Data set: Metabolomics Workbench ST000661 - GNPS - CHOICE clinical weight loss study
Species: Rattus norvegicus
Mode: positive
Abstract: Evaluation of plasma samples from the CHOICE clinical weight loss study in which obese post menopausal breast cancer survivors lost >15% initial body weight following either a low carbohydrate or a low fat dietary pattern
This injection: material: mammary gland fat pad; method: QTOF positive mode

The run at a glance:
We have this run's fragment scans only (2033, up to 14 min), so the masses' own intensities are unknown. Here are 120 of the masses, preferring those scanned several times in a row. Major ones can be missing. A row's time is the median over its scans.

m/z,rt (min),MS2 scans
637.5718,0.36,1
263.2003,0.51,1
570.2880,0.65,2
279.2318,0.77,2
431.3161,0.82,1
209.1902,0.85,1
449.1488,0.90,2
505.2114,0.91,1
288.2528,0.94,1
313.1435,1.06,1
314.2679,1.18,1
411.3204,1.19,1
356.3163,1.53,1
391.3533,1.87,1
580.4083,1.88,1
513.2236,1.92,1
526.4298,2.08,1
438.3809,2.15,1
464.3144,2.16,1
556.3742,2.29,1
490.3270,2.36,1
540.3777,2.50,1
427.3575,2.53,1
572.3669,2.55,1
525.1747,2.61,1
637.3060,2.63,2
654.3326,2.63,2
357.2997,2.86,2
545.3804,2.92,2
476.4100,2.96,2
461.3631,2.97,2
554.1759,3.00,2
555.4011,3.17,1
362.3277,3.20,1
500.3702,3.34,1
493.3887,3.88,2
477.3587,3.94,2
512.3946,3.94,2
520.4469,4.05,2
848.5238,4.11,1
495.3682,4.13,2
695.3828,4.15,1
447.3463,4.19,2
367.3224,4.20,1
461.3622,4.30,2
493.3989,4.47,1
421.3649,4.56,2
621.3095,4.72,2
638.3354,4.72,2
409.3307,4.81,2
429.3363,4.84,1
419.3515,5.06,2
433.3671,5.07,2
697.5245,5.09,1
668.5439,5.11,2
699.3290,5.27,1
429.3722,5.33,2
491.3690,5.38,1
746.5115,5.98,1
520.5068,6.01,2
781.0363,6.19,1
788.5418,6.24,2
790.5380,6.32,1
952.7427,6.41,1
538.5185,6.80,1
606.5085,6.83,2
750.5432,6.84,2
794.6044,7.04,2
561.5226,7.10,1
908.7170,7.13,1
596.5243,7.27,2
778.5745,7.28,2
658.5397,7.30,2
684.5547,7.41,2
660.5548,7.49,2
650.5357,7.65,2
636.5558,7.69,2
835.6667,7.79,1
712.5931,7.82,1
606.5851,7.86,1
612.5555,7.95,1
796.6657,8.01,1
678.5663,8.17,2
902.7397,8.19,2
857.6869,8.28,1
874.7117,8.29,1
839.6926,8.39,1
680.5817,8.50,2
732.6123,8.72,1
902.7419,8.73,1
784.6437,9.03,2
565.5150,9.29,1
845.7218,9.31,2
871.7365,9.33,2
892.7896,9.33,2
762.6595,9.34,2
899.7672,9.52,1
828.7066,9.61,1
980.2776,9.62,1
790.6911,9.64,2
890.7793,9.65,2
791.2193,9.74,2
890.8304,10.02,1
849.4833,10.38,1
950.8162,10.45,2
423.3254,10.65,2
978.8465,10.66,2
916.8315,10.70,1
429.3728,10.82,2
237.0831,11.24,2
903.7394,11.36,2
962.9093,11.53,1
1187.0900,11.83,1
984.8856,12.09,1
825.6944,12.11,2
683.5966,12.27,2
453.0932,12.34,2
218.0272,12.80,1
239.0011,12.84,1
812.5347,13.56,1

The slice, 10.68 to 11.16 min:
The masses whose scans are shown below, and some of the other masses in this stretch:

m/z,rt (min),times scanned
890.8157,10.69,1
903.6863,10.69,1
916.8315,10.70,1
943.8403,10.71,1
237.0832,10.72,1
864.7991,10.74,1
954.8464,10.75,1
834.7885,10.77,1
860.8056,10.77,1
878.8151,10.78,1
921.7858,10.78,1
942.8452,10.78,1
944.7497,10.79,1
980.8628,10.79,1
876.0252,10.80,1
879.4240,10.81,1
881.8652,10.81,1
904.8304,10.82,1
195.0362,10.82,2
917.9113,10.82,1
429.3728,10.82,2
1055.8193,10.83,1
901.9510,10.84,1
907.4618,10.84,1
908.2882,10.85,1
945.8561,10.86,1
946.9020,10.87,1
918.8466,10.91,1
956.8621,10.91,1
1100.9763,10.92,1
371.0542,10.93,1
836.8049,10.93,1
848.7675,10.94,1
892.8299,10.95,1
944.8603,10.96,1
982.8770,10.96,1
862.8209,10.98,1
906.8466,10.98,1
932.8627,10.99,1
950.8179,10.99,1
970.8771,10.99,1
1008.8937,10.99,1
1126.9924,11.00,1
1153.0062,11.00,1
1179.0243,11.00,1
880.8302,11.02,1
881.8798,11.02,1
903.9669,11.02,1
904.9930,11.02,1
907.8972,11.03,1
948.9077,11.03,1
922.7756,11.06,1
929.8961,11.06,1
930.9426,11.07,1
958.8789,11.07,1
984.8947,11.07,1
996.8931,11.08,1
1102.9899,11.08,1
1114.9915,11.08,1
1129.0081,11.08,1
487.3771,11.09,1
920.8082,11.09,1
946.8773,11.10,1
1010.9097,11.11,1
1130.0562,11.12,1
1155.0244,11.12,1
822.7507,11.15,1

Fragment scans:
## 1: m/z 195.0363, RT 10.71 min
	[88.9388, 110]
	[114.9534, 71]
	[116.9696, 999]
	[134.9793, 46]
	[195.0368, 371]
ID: Reads as inorganic or metal-containing ion. (p = 0.80)

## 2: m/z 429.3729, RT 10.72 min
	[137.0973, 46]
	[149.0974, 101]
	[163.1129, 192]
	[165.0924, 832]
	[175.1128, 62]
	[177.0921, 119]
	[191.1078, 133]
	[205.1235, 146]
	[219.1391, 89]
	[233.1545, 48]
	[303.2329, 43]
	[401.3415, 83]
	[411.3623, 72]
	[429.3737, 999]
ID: Ion formula C29H49O2+; adduct and structure open. (p = 0.99). Likely class: Prenol lipids.
Assigned peaks: m/z 137.0973 C9H13O+ | m/z 149.0974 C10H13O+ | m/z 163.1129 C11H15O+ | m/z 165.0924 C10H13O2+ | m/z 175.1128 C12H15O+ | m/z 177.0921 C11H13O2+ | m/z 191.1078 C12H15O2+ | m/z 205.1235 C13H17O2+ | m/z 219.1391 C14H19O2+ | m/z 233.1545 C15H21O2+ (loss of C14H28) | m/z 303.2329 C20H31O2+ (loss of C9H18) | m/z 401.3415 C27H45O2+ (loss of C2H4) | m/z 411.3623 C29H47O+ (loss of H2O) | m/z 429.3737 precursor

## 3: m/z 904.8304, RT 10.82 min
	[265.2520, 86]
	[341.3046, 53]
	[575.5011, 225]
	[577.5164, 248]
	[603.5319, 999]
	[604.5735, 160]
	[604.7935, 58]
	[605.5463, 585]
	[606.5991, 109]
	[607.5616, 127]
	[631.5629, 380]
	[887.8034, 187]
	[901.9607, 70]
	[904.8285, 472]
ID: Lipid: TG 54:2 (C57H106O6, [M+NH4]+).
Assigned peaks: m/z 265.2520 C18H33O+ | m/z 341.3046 C21H41O3+ | m/z 887.8034 C57H107O6+ (loss of NH3) | m/z 904.8285 precursor

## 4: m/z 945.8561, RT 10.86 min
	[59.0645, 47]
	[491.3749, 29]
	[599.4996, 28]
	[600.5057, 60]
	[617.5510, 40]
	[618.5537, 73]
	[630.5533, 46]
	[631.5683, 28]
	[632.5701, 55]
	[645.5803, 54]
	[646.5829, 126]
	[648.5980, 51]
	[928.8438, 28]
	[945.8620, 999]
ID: Tentative composition C59H113N2O6+. This ion alone may not settle the call. (p = 0.82).
Assigned peaks: m/z 491.3749 C30H51O5+ | m/z 599.4996 C34H67N2O6+ | m/z 631.5683 C41H75O4+ | m/z 648.5980 C41H78NO4+ | m/z 945.8620 precursor

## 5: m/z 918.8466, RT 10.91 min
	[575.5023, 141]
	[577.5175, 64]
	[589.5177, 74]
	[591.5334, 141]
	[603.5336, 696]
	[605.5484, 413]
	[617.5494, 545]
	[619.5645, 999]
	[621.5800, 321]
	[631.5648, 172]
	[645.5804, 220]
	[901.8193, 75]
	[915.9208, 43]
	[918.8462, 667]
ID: Level 3: TG 55:2 | C58H108O6 | [M+NH4]+.
Assigned peaks: m/z 575.5023 C37H67O4+ | m/z 577.5175 C37H69O4+ | m/z 589.5177 C38H69O4+ | m/z 591.5334 C38H71O4+ | m/z 603.5336 C39H71O4+ | m/z 605.5484 C39H73O4+ | m/z 617.5494 C40H73O4+ | m/z 619.5645 C40H75O4+ | m/z 621.5800 C40H77O4+ | m/z 631.5648 C41H75O4+ | m/z 645.5804 C42H77O4+ | m/z 901.8193 C58H109O6+ (loss of NH3) | m/z 918.8462 precursor

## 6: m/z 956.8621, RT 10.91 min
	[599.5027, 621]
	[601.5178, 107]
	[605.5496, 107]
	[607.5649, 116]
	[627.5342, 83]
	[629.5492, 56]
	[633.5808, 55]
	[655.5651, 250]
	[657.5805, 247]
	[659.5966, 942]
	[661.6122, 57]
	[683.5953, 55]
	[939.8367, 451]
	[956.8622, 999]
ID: Lipid: TG 58:4 (C61H110O6, [M+NH4]+).
Assigned peaks: m/z 599.5027 C39H67O4+ | m/z 601.5178 C39H69O4+ | m/z 605.5496 C39H73O4+ | m/z 607.5649 C39H75O4+ | m/z 627.5342 C41H71O4+ | m/z 629.5492 C41H73O4+ | m/z 633.5808 C41H77O4+ | m/z 655.5651 C43H75O4+ | m/z 657.5805 C43H77O4+ | m/z 659.5966 C43H79O4+ | m/z 661.6122 C43H81O4+ | m/z 683.5953 C45H79O4+ | m/z 939.8367 C61H111O6+ (loss of NH3) | m/z 956.8622 precursor

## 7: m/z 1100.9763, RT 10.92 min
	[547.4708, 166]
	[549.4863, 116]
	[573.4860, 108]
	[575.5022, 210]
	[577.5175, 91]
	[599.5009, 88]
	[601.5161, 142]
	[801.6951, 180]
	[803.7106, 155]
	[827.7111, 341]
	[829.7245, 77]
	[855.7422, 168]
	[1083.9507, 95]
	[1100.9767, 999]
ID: Tentative composition C69H130NO8+.

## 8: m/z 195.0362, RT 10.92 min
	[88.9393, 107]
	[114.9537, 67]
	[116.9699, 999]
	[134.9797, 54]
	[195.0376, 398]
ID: Reads as inorganic or metal-containing ion. (p = 0.80)

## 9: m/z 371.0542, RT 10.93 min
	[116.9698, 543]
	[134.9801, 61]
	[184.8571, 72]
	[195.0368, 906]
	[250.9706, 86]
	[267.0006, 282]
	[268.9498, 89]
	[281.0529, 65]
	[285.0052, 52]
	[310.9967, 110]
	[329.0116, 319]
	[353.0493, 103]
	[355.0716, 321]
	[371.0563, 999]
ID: Reads as metal adduct ion. (p = 0.78)

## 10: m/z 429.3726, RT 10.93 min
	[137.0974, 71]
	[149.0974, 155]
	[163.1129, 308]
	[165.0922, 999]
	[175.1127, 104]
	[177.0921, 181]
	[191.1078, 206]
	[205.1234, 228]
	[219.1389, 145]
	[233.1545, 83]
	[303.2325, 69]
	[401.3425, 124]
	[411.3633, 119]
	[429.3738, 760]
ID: Ion formula C29H49O2+; adduct and structure open. (p = 0.99). Likely class: Prenol lipids. May be an in-source fragment.
Assigned peaks: m/z 137.0974 C9H13O+ | m/z 149.0974 C10H13O+ | m/z 163.1129 C11H15O+ | m/z 165.0922 C10H13O2+ | m/z 175.1127 C12H15O+ | m/z 177.0921 C11H13O2+ | m/z 191.1078 C12H15O2+ | m/z 205.1234 C13H17O2+ | m/z 219.1389 C14H19O2+ | m/z 233.1545 C15H21O2+ (loss of C14H28) | m/z 303.2325 C20H31O2+ (loss of C9H18) | m/z 401.3425 C27H45O2+ (loss of C2H4) | m/z 411.3633 C29H47O+ (loss of H2O) | m/z 429.3738 precursor

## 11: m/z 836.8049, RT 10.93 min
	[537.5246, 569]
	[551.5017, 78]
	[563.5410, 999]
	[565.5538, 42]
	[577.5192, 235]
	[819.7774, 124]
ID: Tentative composition C53H106NO5+.
Assigned peaks: m/z 537.5246 C35H69O3+ | m/z 551.5017 C35H67O4+ | m/z 563.5410 C37H71O3+ | m/z 565.5538 C37H73O3+ | m/z 819.7774 C53H103O5+ (loss of NH3)

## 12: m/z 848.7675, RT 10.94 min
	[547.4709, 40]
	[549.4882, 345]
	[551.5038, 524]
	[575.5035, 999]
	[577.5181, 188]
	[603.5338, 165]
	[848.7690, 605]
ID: Level 3: TG 50:2 | C53H98O6 | [M+NH4]+.
Assigned peaks: m/z 547.4709 C35H63O4+ | m/z 549.4882 C35H65O4+ | m/z 551.5038 C35H67O4+ | m/z 575.5035 C37H67O4+ | m/z 577.5181 C37H69O4+ | m/z 603.5338 C39H71O4+ | m/z 848.7690 precursor

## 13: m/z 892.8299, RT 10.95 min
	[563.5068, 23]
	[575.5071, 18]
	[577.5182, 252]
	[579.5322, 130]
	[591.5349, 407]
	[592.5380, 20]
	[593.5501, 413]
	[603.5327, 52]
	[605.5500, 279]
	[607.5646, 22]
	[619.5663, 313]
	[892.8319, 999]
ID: triacylglycerol; TG 53:1; C56H106O6; [M+NH4]+.
Assigned peaks: m/z 563.5068 C36H67O4+ | m/z 577.5182 C37H69O4+ | m/z 591.5349 C38H71O4+ | m/z 593.5501 C38H73O4+ | m/z 605.5500 C39H73O4+ | m/z 607.5646 C39H75O4+ | m/z 619.5663 C40H75O4+ | m/z 892.8319 precursor

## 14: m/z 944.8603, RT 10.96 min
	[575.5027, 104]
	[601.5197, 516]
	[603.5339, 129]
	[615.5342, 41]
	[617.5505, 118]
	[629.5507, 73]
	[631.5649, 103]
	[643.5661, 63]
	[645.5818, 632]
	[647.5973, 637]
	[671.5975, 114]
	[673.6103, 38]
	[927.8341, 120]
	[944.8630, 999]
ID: Level 3: TG 57:3 | C60H110O6 | [M+NH4]+. Sum composition; the individual chains are not resolved.
Assigned peaks: m/z 575.5027 C37H67O4+ | m/z 601.5197 C39H69O4+ | m/z 603.5339 C39H71O4+ | m/z 615.5342 C40H71O4+ | m/z 617.5505 C40H73O4+ | m/z 629.5507 C41H73O4+ | m/z 631.5649 C41H75O4+ | m/z 643.5661 C42H75O4+ | m/z 645.5818 C42H77O4+ | m/z 647.5973 C42H79O4+ | m/z 671.5975 C44H79O4+ | m/z 927.8341 C60H111O6+ (loss of NH3) | m/z 944.8630 precursor

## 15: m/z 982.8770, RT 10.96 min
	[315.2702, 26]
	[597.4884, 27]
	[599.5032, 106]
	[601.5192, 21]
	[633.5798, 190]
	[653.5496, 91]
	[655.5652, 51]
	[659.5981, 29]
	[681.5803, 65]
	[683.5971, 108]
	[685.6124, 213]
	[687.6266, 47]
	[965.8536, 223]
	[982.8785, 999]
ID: Level 3: TG 60:5 | C63H112O6 | [M+NH4]+.
Assigned peaks: m/z 315.2702 C22H35O+ | m/z 597.4884 C39H65O4+ | m/z 599.5032 C39H67O4+ | m/z 601.5192 C39H69O4+ | m/z 633.5798 C41H77O4+ | m/z 653.5496 C43H73O4+ | m/z 655.5652 C43H75O4+ | m/z 659.5981 C43H79O4+ | m/z 681.5803 C45H77O4+ | m/z 683.5971 C45H79O4+ | m/z 685.6124 C45H81O4+ | m/z 687.6266 C45H83O4+ | m/z 965.8536 C63H113O6+ (loss of NH3) | m/z 982.8785 precursor

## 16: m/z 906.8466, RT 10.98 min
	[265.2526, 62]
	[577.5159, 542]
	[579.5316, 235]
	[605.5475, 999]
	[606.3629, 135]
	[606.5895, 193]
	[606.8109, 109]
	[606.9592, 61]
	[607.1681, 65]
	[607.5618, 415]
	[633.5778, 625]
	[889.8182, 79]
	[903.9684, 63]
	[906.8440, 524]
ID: Lipid: TG 54:1 (C57H108O6, [M+NH4]+).
Assigned peaks: m/z 265.2526 C18H33O+ | m/z 906.8440 precursor

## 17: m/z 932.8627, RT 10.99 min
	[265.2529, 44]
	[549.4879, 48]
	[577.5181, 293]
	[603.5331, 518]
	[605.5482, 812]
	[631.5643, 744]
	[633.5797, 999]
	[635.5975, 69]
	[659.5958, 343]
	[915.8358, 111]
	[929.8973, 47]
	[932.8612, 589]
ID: Lipid: TG 56:2 (C59H110O6, [M+NH4]+).
Assigned peaks: m/z 265.2529 C18H33O+ | m/z 549.4879 C35H65O4+ | m/z 577.5181 C37H69O4+ | m/z 603.5331 C39H71O4+ | m/z 605.5482 C39H73O4+ | m/z 631.5643 C41H75O4+ | m/z 633.5797 C41H77O4+ | m/z 635.5975 C41H79O4+ | m/z 659.5958 C43H79O4+ | m/z 915.8358 C59H111O6+ (loss of NH3) | m/z 932.8612 precursor

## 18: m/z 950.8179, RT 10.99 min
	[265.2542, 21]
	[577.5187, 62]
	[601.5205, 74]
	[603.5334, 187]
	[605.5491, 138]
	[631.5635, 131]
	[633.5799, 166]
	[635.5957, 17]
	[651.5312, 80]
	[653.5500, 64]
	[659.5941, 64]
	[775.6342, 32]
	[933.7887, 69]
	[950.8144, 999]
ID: triacylglycerol; TG 58:7; C61H104O6; [M+NH4]+.
Assigned peaks: m/z 265.2542 C18H33O+ | m/z 577.5187 C37H69O4+ | m/z 601.5205 C39H69O4+ | m/z 603.5334 C39H71O4+ | m/z 605.5491 C39H73O4+ | m/z 633.5799 C41H77O4+ | m/z 635.5957 C41H79O4+ | m/z 653.5500 C43H73O4+ | m/z 933.7887 C61H105O6+ (loss of NH3) | m/z 950.8144 precursor

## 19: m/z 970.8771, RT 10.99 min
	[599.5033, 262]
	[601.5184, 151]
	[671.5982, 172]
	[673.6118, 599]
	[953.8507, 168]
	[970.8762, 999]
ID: [M+NH4]+ of TG 59:4, C62H112O6 (rule-based lipid annotation).
Assigned peaks: m/z 599.5033 C39H67O4+ | m/z 601.5184 C39H69O4+ | m/z 671.5982 C44H79O4+ | m/z 673.6118 C44H81O4+ | m/z 953.8507 C62H113O6+ (loss of NH3) | m/z 970.8762 precursor

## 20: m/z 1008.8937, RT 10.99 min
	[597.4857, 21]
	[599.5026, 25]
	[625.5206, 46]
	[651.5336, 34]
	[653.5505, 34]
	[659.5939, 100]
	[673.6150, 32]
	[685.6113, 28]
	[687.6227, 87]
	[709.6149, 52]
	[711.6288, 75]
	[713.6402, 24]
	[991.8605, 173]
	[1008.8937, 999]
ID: Ion formula C65H118NO6+; adduct and structure open.

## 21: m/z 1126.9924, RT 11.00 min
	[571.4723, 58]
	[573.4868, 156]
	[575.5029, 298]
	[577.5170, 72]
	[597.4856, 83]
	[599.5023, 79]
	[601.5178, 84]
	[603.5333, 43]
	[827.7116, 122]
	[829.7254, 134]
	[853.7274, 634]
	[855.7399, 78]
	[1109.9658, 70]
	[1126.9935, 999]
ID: Tentative composition C71H132NO8+. (p = 0.67). Likely class: Glycerolipids.
Assigned peaks: m/z 827.7116 C53H95O6+ | m/z 829.7254 C53H97O6+ | m/z 853.7274 C55H97O6+ | m/z 1109.9658 C71H129O8+ (loss of NH3) | m/z 1126.9935 precursor

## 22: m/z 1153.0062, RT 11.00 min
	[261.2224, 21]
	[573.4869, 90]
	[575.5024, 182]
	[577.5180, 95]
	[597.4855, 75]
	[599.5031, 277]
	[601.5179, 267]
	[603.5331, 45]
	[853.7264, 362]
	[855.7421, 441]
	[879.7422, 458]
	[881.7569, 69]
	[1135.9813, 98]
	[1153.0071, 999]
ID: C73H134NO8+; most likely C73H130O8 as [M+NH4]+. No structure assigned. (p = 0.98). Likely class: Glycerolipids.
Assigned peaks: m/z 261.2224 C18H29O+ | m/z 853.7264 C55H97O6+ | m/z 855.7421 C55H99O6+ | m/z 879.7422 C57H99O6+ | m/z 881.7569 C57H101O6+ | m/z 1135.9813 C73H131O8+ (loss of NH3) | m/z 1153.0071 precursor

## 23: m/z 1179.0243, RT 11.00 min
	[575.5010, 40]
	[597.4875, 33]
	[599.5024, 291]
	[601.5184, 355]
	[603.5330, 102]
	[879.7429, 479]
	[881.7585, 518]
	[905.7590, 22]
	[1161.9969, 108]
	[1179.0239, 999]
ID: Tentative composition C75H136NO8+. (p = 0.66).
Possible structures for C75H132O8 [M+NH4]+ (probability): CCC=CCC=CCC=CCCCCCCCC(=O)OC(COC(=O)CCCCCCCC=CCC=CCCCCC)COC(=O)CCCCCC(CCCCCCCCCCC)OC(=O)CCCCCCCC=CCCCCCCCC (in silico), p=11% | not listed, p=89%
Assigned peaks: m/z 879.7429 C57H99O6+ | m/z 881.7585 C57H101O6+ | m/z 905.7590 C59H101O6+ | m/z 1161.9969 C75H133O8+ (loss of NH3) | m/z 1179.0239 precursor

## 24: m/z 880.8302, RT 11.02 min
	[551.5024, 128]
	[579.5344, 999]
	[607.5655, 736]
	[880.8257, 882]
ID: Level 3: TG 52:0 | C55H106O6 | [M+NH4]+. Sum composition; the individual chains are not resolved.
Assigned peaks: m/z 551.5024 C35H67O4+ | m/z 579.5344 C37H71O4+ | m/z 607.5655 C39H75O4+ | m/z 880.8257 precursor

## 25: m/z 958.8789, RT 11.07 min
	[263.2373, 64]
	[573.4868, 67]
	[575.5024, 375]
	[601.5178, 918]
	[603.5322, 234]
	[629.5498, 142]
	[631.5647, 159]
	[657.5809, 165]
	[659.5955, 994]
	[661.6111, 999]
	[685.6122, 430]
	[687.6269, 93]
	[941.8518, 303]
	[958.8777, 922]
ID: triacylglycerol; TG 58:3; C61H112O6; [M+NH4]+. Sum composition; the individual chains are not resolved.
Assigned peaks: m/z 263.2373 C18H31O+ | m/z 573.4868 C37H65O4+ | m/z 575.5024 C37H67O4+ | m/z 601.5178 C39H69O4+ | m/z 629.5498 C41H73O4+ | m/z 631.5647 C41H75O4+ | m/z 657.5809 C43H77O4+ | m/z 659.5955 C43H79O4+ | m/z 661.6111 C43H81O4+ | m/z 685.6122 C45H81O4+ | m/z 687.6269 C45H83O4+ | m/z 941.8518 C61H113O6+ (loss of NH3) | m/z 958.8777 precursor

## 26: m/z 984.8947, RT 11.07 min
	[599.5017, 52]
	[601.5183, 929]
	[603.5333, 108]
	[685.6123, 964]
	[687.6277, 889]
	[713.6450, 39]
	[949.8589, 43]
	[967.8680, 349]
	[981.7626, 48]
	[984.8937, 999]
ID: triacylglycerol; TG 60:4; C63H114O6; [M+NH4]+.
Assigned peaks: m/z 599.5017 C39H67O4+ | m/z 601.5183 C39H69O4+ | m/z 603.5333 C39H71O4+ | m/z 685.6123 C45H81O4+ | m/z 687.6277 C45H83O4+ | m/z 713.6450 C47H85O4+ | m/z 949.8589 C63H113O5+ (loss of H2O + NH3) | m/z 967.8680 C63H115O6+ (loss of NH3) | m/z 984.8937 precursor

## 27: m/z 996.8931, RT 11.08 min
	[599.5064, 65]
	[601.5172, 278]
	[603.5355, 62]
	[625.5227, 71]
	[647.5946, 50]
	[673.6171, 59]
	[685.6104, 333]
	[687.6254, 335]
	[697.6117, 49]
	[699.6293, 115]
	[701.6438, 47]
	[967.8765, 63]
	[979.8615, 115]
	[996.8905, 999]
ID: Level 4: C64H118NO6+.
Assigned peaks: m/z 599.5064 C39H67O4+ | m/z 601.5172 C39H69O4+ | m/z 603.5355 C39H71O4+ | m/z 625.5227 C41H69O4+ | m/z 673.6171 C44H81O4+ | m/z 685.6104 C45H81O4+ | m/z 697.6117 C46H81O4+ | m/z 699.6293 C46H83O4+ | m/z 701.6438 C46H85O4+ | m/z 967.8765 C63H115O6+ (loss of CH3N) | m/z 996.8905 precursor

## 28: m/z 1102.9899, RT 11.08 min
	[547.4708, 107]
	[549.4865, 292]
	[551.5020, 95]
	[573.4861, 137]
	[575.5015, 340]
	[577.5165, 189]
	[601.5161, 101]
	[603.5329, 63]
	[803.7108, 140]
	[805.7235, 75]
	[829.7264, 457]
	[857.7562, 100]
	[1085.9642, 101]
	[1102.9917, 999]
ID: Tentative composition C69H132NO8+.

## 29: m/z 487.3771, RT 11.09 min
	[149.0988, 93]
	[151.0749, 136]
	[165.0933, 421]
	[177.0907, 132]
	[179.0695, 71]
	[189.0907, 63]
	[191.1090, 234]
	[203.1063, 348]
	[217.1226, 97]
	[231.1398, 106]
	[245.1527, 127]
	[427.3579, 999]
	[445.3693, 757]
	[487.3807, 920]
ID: Ion formula C31H51O4+; adduct and structure open. (p = 1.00). Likely class: Prenol lipids.
Assigned peaks: m/z 151.0749 C9H11O2+ | m/z 177.0907 C11H13O2+ | m/z 189.0907 C12H13O2+ | m/z 203.1063 C13H15O2+ | m/z 217.1226 C14H17O2+ | m/z 231.1398 C15H19O2+ | m/z 427.3579 C29H47O2+ (loss of C2H4O2) | m/z 445.3693 C29H49O3+ (loss of C2H2O) | m/z 487.3807 precursor

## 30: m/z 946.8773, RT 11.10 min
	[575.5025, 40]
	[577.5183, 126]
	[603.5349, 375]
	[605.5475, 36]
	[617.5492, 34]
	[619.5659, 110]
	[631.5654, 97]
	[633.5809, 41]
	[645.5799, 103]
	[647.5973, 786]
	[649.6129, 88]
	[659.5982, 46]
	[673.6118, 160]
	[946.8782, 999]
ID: Level 3: TG 57:2 | C60H112O6 | [M+NH4]+.
Assigned peaks: m/z 575.5025 C37H67O4+ | m/z 577.5183 C37H69O4+ | m/z 603.5349 C39H71O4+ | m/z 617.5492 C40H73O4+ | m/z 619.5659 C40H75O4+ | m/z 631.5654 C41H75O4+ | m/z 633.5809 C41H77O4+ | m/z 645.5799 C42H77O4+ | m/z 647.5973 C42H79O4+ | m/z 649.6129 C42H81O4+ | m/z 659.5982 C43H79O4+ | m/z 673.6118 C44H81O4+ | m/z 946.8782 precursor

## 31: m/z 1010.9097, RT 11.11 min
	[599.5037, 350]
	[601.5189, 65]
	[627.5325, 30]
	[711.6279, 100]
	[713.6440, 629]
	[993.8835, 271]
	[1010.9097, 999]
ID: Lipid: TG 62:5 (C65H116O6, [M+NH4]+).
Assigned peaks: m/z 599.5037 C39H67O4+ | m/z 601.5189 C39H69O4+ | m/z 627.5325 C41H71O4+ | m/z 711.6279 C47H83O4+ | m/z 713.6440 C47H85O4+ | m/z 993.8835 C65H117O6+ (loss of NH3) | m/z 1010.9097 precursor

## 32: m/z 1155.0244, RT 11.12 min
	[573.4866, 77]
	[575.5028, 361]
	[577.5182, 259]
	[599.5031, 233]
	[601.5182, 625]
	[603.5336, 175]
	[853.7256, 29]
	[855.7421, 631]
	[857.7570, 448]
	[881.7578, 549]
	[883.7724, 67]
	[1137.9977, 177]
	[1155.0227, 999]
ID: C73H136NO8+; most likely C73H132O8 as [M+NH4]+. No structure assigned. (p = 0.99). Likely class: Glycerolipids.
Possible structures for C73H132O8 [M+NH4]+ (probability): CCCCCC=CCC=CCCCCCCCC(=O)OCC(COC(=O)CCCCCCCC=CCC=CCCCCC)OC(=O)CCCCCCCC(CCCCCCCCC)OC(=O)CCCCCCCCCCCCCCC, p=22% | CCCCCC=CCC=CCCCCCCCC(=O)OCC(COC(=O)CCCCCCCC=CCC=CCCCCC)OC(=O)CCCCCC(CCCCCCCCCCC)OC(=O)CCCCCCCCCCCCCCC, p=18% | CCCCCC=CCC=CCCCCCCCC(=O)OCC(COC(=O)CCCCCCCC=CCC=CCCCCC)OC(=O)CCCC(CCCCCCCCCCCCC)OC(=O)CCCCCCCCCCCCCCC, p=13% | not listed, p=47%
Assigned peaks: m/z 853.7256 C55H97O6+ | m/z 855.7421 C55H99O6+ | m/z 857.7570 C55H101O6+ | m/z 881.7578 C57H101O6+ | m/z 883.7724 C57H103O6+ | m/z 1137.9977 C73H133O8+ (loss of NH3) | m/z 1155.0227 precursor

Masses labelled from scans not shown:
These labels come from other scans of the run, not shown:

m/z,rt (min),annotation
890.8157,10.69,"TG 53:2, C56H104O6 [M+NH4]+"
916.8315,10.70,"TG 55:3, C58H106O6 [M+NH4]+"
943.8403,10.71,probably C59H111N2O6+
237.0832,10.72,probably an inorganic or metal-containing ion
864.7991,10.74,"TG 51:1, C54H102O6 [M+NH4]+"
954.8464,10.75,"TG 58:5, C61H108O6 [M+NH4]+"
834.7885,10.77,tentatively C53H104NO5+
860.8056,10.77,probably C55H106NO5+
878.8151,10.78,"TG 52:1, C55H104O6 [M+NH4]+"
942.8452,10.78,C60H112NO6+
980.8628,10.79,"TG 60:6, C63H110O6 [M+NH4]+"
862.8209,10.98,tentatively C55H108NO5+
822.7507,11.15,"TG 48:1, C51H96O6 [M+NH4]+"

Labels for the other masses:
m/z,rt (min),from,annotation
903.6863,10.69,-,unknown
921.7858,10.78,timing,probably [M+Na]+ of the molecule that gives 916.8315 (TG 55:3)
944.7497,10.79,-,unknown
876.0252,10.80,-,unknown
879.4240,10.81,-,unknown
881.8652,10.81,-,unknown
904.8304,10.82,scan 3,"TG 54:2, C57H106O6 [M+NH4]+"
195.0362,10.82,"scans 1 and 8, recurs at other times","probably an inorganic or metal-containing ion (perhaps background, or a peak's tail)"
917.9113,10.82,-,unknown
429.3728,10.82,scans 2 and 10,C29H49O2+
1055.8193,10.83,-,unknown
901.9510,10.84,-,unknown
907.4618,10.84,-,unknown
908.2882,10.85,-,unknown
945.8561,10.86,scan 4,tentatively C59H113N2O6+
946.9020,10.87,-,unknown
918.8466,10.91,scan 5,"TG 55:2, C58H108O6 [M+NH4]+"
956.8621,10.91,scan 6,"TG 58:4, C61H110O6 [M+NH4]+"
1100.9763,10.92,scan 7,tentatively C69H130NO8+
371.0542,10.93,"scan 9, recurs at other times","probably a metal adduct ion (perhaps background, or a peak's tail)"
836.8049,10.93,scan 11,tentatively C53H106NO5+
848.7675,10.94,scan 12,"TG 50:2, C53H98O6 [M+NH4]+"
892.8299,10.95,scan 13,"TG 53:1, C56H106O6 [M+NH4]+"
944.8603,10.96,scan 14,"TG 57:3, C60H110O6 [M+NH4]+"
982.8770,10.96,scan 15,"TG 60:5, C63H112O6 [M+NH4]+"
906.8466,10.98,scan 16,"TG 54:1, C57H108O6 [M+NH4]+"
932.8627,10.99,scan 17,"TG 56:2, C59H110O6 [M+NH4]+"
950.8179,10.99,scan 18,"TG 58:7, C61H104O6 [M+NH4]+"
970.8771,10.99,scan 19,"TG 59:4, C62H112O6 [M+NH4]+"
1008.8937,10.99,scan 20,probably C65H118NO6+
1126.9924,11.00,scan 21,tentatively C71H132NO8+
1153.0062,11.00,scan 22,probably C73H130O8 [M+NH4]+
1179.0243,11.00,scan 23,tentatively C75H136NO8+
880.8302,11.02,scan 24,"TG 52:0, C55H106O6 [M+NH4]+"
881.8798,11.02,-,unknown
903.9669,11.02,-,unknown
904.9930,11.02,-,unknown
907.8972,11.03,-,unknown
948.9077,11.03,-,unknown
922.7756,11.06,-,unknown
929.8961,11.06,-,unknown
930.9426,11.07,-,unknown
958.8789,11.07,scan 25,"TG 58:3, C61H112O6 [M+NH4]+"
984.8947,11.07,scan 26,"TG 60:4, C63H114O6 [M+NH4]+"
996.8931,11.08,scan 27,C64H118NO6+
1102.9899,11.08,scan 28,tentatively C69H132NO8+
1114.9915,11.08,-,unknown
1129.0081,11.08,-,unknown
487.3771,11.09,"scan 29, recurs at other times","C31H51O4+ (perhaps background, or a peak's tail)"
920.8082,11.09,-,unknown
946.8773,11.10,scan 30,"TG 57:2, C60H112O6 [M+NH4]+"
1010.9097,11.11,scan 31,"TG 62:5, C65H116O6 [M+NH4]+"
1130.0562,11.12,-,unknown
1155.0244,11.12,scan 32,probably C73H132O8 [M+NH4]+

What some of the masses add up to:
- At 10.70 min, 2 masses probably come from one molecule, TG 55:3 (C58H106O6): 916.8315 [M+NH4]+ and 921.7858 [M+Na]+.